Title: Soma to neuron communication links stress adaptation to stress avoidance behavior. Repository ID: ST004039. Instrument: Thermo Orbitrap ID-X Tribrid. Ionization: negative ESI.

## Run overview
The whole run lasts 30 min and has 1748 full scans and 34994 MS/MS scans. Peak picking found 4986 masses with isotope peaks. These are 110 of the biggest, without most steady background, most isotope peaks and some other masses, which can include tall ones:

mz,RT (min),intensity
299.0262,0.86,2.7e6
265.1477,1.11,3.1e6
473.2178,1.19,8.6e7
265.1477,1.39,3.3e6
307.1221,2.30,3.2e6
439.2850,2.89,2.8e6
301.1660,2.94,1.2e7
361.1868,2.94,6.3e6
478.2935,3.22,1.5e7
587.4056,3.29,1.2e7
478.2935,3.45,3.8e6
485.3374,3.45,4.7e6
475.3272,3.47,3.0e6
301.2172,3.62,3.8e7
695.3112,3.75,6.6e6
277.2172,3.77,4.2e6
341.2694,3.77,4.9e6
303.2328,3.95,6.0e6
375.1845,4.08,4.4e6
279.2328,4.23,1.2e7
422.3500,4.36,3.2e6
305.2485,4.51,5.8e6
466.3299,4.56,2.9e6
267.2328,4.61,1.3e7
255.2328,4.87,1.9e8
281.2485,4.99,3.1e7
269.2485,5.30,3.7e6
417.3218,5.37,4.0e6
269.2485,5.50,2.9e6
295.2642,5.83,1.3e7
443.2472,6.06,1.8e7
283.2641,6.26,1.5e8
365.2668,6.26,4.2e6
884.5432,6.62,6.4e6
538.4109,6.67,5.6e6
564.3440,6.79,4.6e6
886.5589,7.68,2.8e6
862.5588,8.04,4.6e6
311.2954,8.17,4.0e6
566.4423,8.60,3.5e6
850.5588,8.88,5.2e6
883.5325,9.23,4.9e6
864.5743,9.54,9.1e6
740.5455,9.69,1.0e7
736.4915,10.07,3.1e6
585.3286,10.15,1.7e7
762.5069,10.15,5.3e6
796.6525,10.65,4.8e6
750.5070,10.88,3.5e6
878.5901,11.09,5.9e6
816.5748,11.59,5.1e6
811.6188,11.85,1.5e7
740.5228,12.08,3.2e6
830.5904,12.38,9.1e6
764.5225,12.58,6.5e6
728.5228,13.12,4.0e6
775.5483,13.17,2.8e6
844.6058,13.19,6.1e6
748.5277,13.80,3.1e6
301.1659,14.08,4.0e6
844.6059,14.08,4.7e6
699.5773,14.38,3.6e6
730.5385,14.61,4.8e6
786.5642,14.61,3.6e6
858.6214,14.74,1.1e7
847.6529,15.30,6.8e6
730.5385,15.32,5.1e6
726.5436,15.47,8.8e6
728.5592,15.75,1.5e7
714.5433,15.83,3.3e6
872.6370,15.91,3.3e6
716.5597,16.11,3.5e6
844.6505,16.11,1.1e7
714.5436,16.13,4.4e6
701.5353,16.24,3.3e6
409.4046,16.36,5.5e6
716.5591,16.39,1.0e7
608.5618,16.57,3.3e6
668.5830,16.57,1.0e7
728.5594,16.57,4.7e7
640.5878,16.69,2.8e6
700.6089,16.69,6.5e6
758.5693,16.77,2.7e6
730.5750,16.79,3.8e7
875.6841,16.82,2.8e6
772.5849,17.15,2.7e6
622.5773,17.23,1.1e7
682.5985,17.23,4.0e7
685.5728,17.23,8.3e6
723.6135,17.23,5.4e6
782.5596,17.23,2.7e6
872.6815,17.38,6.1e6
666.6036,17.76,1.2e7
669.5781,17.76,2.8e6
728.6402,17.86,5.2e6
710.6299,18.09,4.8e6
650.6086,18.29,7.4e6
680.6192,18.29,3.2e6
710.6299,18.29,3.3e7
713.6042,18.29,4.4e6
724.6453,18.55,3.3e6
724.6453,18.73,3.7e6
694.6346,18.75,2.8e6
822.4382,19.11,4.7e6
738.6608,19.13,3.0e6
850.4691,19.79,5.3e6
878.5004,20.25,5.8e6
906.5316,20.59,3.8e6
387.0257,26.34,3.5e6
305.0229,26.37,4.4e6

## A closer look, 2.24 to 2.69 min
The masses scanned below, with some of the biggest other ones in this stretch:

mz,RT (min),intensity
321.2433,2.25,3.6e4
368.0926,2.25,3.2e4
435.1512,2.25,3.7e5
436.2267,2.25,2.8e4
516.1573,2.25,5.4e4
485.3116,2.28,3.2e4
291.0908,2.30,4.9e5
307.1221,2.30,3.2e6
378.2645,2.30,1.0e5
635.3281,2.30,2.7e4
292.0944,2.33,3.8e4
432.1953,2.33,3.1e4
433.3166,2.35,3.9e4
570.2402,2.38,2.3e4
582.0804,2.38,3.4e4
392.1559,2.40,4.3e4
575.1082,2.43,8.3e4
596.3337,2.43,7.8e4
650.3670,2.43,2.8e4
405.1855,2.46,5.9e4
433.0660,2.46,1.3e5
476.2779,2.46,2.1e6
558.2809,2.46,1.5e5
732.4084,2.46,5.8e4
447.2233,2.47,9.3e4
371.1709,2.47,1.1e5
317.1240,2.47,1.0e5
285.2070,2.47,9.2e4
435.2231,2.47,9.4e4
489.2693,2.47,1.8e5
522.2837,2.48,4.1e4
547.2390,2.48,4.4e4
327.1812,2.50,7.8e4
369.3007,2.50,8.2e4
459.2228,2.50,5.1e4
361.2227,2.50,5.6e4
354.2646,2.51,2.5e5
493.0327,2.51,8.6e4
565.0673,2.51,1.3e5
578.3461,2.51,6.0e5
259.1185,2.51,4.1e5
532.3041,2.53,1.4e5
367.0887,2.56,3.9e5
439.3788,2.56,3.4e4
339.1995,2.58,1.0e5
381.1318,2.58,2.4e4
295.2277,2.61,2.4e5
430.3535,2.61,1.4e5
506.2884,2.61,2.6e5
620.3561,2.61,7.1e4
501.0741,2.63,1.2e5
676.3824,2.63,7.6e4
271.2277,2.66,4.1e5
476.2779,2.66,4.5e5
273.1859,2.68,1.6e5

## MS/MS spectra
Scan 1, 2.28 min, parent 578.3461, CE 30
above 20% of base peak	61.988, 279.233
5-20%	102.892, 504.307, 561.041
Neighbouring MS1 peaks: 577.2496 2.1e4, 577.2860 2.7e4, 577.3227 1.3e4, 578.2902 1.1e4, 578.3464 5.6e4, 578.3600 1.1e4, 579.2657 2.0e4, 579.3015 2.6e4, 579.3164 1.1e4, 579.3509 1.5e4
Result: Best ion formula, uncertain: C28H53NO9P-. Class: Glycerophospholipids.
Peaks:
m/z 279.233 C18H31O2-

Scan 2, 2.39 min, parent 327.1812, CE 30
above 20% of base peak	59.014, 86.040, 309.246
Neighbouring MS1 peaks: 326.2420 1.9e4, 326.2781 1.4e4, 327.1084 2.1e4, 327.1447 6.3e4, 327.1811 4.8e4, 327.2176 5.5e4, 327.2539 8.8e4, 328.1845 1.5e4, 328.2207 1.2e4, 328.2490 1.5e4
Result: Best ion formula, uncertain: C17H27O6-. A better scan would help confirm this. The spectrum may be mixed.

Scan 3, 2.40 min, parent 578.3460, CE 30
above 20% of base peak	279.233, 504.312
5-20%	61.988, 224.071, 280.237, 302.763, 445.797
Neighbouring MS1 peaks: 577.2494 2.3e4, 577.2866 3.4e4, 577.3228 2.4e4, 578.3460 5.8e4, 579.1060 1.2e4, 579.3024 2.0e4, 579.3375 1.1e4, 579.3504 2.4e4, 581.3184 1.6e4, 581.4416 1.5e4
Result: Best ion formula, uncertain: C28H53NO9P-.
Peaks:
m/z 224.071 C14H10NO2-
m/z 279.233 C18H31O2-

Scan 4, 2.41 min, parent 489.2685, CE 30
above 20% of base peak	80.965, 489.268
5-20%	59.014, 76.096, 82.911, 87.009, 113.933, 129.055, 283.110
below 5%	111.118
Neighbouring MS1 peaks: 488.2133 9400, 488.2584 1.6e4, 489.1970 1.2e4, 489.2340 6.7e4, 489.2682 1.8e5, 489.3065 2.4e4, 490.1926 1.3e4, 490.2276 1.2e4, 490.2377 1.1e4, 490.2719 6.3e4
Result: No confident formula. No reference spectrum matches.

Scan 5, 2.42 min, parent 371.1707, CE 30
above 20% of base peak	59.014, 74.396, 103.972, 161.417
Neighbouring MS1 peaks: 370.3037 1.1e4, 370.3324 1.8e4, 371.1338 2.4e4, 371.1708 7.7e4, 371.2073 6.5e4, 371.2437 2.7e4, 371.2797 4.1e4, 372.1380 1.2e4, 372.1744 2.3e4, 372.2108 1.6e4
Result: Ion formula C18H27O8-; adduct and structure open. A better scan would help confirm this. The spectrum may be mixed.
Peaks:
m/z 59.014 C2H3O2-

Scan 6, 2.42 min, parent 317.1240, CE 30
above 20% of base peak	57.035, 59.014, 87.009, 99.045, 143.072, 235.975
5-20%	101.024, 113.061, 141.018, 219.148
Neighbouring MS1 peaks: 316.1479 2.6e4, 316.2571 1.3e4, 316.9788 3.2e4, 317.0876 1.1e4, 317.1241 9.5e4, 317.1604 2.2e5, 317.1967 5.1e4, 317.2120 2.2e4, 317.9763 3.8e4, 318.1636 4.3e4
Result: Ion formula C14H21O8-; adduct and structure open. A better scan would help confirm this. The spectrum may be mixed.
Peaks:
m/z 57.035 C3H5O-
m/z 59.014 C2H3O2-
m/z 87.009 C3H3O3-
m/z 99.045 C5H7O2-
m/z 101.024 C4H5O3-
m/z 113.061 C6H9O2-
m/z 141.018 C6H5O4-
m/z 143.072 C7H11O3-

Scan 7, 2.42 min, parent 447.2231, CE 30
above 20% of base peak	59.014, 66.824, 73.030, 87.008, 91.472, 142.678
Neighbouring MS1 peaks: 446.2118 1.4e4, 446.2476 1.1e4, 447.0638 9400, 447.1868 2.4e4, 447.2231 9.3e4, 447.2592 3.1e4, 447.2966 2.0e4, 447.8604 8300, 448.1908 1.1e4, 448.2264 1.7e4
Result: Ion formula C21H35O10-; adduct and structure open.
Peaks:
m/z 59.014 C2H3O2-
m/z 73.030 C3H5O2-
m/z 87.008 C3H3O3-

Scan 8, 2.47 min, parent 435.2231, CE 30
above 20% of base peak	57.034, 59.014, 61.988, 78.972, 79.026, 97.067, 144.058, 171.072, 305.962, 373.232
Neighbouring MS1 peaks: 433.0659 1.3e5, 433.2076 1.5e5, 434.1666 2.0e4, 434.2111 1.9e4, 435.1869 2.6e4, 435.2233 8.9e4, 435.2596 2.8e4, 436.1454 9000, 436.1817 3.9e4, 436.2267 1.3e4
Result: Best ion formula, uncertain: C20H35O10-. A better scan would help confirm this.
Peaks:
m/z 57.034 C3H5O-
m/z 59.014 C2H3O2-
m/z 97.067 C6H9O-
m/z 144.058 C10H8O-•

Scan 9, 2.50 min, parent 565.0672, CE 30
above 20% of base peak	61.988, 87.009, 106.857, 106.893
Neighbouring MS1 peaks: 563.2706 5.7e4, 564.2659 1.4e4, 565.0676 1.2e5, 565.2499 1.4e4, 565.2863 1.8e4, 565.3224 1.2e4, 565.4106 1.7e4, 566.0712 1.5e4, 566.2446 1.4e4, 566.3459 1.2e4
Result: Likely inorganic or metal-containing ion.

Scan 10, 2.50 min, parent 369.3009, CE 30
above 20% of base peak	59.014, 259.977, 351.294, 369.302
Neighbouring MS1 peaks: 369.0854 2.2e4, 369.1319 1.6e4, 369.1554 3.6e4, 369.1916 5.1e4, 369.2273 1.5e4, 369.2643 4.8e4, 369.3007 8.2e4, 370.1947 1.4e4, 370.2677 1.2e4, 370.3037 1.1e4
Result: Ion formula C22H41O4-; adduct and structure open. The spectrum may be mixed.

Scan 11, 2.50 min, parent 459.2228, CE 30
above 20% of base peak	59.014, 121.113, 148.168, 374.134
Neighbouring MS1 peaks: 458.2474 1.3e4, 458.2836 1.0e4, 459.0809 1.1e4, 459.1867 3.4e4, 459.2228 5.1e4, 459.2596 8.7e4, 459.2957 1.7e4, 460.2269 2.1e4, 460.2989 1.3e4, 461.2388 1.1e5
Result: Best ion formula, uncertain: C22H35O10-. This ion alone may not settle the call. The spectrum may be mixed.

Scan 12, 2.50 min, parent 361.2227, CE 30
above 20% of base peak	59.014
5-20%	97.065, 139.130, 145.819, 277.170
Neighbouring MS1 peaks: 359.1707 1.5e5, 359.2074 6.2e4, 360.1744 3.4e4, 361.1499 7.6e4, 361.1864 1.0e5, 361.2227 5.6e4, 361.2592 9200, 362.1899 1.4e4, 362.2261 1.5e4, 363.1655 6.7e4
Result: Ion formula C18H33O7-; adduct and structure open.
Peaks:
m/z 59.014 C2H3O2-
m/z 97.065 C6H9O-

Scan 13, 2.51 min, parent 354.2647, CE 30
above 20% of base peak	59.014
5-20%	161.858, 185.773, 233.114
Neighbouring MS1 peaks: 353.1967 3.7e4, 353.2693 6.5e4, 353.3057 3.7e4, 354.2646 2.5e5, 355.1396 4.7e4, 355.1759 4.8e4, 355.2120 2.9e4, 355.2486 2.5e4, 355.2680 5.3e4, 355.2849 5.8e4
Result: Ion formula C20H36NO4-; adduct and structure open.
Peaks:
m/z 59.014 C2H3O2-

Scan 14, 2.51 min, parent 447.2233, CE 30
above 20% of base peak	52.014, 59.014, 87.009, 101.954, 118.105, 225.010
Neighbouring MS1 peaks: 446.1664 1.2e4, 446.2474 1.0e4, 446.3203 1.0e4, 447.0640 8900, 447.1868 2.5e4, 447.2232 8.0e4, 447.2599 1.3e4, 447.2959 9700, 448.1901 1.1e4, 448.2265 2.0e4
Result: Ion formula C21H35O10-; adduct and structure open. A better scan would help confirm this.
Peaks:
m/z 59.014 C2H3O2-
m/z 87.009 C3H3O3-

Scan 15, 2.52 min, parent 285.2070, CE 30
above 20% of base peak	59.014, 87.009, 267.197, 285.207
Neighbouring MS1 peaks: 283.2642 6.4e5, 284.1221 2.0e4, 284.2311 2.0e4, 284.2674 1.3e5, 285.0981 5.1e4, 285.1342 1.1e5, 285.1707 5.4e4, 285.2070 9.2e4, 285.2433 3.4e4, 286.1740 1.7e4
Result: Ion formula C16H29O4-; adduct and structure open.
Peaks:
m/z 59.014 C2H3O2-
m/z 87.009 C3H3O3-
m/z 267.197 C16H27O3- loss of H2O
m/z 285.207 precursor

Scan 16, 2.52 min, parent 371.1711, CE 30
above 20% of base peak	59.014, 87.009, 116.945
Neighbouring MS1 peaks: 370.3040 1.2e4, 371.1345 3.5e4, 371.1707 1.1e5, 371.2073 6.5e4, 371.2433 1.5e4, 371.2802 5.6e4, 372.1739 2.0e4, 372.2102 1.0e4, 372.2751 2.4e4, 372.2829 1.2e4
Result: Ion formula C18H27O8-; adduct and structure open. A better scan would help confirm this. The spectrum may be mixed.
Peaks:
m/z 59.014 C2H3O2-
m/z 87.009 C3H3O3-

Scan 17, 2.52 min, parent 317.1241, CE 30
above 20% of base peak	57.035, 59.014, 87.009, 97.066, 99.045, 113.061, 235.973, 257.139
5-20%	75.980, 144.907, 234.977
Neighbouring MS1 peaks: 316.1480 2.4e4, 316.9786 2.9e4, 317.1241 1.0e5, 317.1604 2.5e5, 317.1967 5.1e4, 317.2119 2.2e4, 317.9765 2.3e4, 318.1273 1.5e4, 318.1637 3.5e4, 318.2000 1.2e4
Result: Ion formula C14H21O8-; adduct and structure open. A better scan would help confirm this. The spectrum may be mixed.
Peaks:
m/z 57.035 C3H5O-
m/z 59.014 C2H3O2-
m/z 87.009 C3H3O3-
m/z 97.066 C6H9O-
m/z 99.045 C5H7O2-
m/z 113.061 C6H9O2-

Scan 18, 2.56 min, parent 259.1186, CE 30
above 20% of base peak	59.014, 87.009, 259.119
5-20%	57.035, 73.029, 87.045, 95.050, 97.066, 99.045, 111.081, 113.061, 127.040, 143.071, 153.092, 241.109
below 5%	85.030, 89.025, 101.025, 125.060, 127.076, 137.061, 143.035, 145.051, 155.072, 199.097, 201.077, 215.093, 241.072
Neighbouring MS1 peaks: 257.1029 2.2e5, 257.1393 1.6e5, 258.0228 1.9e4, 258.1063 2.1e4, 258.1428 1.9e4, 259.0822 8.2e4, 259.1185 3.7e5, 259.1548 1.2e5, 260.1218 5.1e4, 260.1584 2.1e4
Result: Ion formula C12H19O6-; adduct and structure open.
Peaks:
m/z 57.035 C3H5O-
m/z 59.014 C2H3O2-
m/z 73.029 C3H5O2-
m/z 85.030 C4H5O2-
m/z 87.009 C3H3O3-
m/z 87.045 C4H7O2-
m/z 95.050 C6H7O-
m/z 97.066 C6H9O-
m/z 99.045 C5H7O2-
m/z 101.025 C4H5O3-
m/z 111.081 C7H11O-
m/z 113.061 C6H9O2-
m/z 125.060 C7H9O2-
m/z 127.040 C6H7O3-
m/z 127.076 C7H11O2-
m/z 143.071 C7H11O3-
m/z 145.051 C6H9O4-
m/z 153.092 C9H13O2-
m/z 199.097 C10H15O4- loss of C2H4O2
m/z 201.077 C9H13O5- loss of C3H6O
m/z 215.093 C10H15O5- loss of C2H4O
m/z 241.109 C12H17O5- loss of H2O
m/z 259.119 precursor

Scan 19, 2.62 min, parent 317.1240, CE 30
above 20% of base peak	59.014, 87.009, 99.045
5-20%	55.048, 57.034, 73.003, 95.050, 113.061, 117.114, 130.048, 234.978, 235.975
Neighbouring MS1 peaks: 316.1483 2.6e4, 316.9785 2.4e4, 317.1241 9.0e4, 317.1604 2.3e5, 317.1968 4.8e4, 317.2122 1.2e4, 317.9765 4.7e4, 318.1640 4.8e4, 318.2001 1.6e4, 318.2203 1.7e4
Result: Ion formula C14H21O8-; adduct and structure open. A better scan would help confirm this. The spectrum may be mixed.
Peaks:
m/z 57.034 C3H5O-
m/z 59.014 C2H3O2-
m/z 87.009 C3H3O3-
m/z 95.050 C6H7O-
m/z 99.045 C5H7O2-
m/z 113.061 C6H9O2-

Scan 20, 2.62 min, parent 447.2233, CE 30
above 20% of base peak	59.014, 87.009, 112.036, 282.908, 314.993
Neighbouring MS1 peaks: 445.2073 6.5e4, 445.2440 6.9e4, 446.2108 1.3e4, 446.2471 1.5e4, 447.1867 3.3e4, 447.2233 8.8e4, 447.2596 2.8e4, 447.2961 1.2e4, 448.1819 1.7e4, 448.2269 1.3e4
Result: Ion formula C21H35O10-; adduct and structure open. A better scan would help confirm this.
Peaks:
m/z 59.014 C2H3O2-
m/z 87.009 C3H3O3-

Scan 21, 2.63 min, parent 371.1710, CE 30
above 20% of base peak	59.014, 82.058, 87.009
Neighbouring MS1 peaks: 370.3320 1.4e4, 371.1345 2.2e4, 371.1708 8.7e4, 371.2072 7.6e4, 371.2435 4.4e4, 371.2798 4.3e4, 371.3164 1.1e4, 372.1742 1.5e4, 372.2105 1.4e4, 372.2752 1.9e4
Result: Best ion formula, uncertain: C18H27O8-. The spectrum may be mixed.
Peaks:
m/z 59.014 C2H3O2-
m/z 87.009 C3H3O3-

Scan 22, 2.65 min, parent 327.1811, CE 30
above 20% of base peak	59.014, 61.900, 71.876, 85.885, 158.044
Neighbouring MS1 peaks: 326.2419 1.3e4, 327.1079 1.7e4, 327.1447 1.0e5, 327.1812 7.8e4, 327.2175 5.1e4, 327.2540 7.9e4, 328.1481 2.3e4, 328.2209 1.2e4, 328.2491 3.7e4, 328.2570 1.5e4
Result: Best ion formula, uncertain: C17H27O6-. A better scan would help confirm this. The spectrum may be mixed.

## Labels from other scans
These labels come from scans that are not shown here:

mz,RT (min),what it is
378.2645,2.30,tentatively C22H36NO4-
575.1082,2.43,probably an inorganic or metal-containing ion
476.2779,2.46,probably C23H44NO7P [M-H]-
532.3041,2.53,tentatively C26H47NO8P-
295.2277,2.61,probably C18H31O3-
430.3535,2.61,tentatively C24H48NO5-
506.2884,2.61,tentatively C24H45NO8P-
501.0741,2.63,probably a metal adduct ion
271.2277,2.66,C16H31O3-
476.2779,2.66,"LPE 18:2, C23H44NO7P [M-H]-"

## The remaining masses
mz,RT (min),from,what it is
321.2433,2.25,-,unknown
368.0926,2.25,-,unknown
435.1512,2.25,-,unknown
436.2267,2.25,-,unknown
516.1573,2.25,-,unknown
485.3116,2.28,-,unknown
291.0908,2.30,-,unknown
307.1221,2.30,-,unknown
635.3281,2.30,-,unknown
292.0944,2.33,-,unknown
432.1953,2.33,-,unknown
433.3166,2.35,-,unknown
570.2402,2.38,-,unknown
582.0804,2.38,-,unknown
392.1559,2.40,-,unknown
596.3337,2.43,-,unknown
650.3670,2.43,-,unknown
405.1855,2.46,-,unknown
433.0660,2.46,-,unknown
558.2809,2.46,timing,probably [M-H+CH3COONa]- of the molecule that gives 476.2779 (C23H44NO7P)
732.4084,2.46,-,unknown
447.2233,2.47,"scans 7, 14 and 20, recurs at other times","C21H35O10- (perhaps background, or a peak's tail)"
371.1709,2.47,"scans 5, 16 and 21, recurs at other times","probably C18H27O8- (the spectrum may be mixed) (perhaps background, or a peak's tail)"
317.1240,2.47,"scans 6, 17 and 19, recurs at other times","probably C14H21O8- (the spectrum may be mixed) (perhaps background, or a peak's tail)"
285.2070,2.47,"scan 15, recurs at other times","C16H29O4- (perhaps background, or a peak's tail)"
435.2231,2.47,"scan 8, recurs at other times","tentatively C20H35O10- (perhaps background, or a peak's tail)"
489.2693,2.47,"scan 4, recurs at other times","unknown (perhaps background, or a peak's tail)"
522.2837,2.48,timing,probably [M+HCOO]- of the molecule that gives 476.2779 (C23H44NO7P)
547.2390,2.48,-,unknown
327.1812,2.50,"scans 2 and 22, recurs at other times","tentatively C17H27O6- (the spectrum may be mixed) (perhaps background, or a peak's tail)"
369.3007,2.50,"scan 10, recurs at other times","probably C22H41O4- (the spectrum may be mixed) (perhaps background, or a peak's tail)"
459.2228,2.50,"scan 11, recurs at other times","tentatively C22H35O10- (the spectrum may be mixed) (perhaps background, or a peak's tail)"
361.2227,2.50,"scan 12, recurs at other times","C18H33O7- (perhaps background, or a peak's tail)"
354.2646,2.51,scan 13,C20H36NO4-
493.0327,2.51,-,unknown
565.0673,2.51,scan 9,probably an inorganic or metal-containing ion
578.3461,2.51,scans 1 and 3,tentatively C28H53NO9P-
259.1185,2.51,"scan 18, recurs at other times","C12H19O6- (perhaps background, or a peak's tail)"
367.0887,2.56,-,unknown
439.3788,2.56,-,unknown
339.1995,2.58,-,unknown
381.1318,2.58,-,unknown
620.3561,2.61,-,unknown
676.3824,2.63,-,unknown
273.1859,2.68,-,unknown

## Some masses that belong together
- At 2.46 min, 3 masses probably come from one molecule, C23H44NO7P: 476.2779 [M-H]-, 522.2837 [M+HCOO]- and 558.2809 [M-H+CH3COONa]-.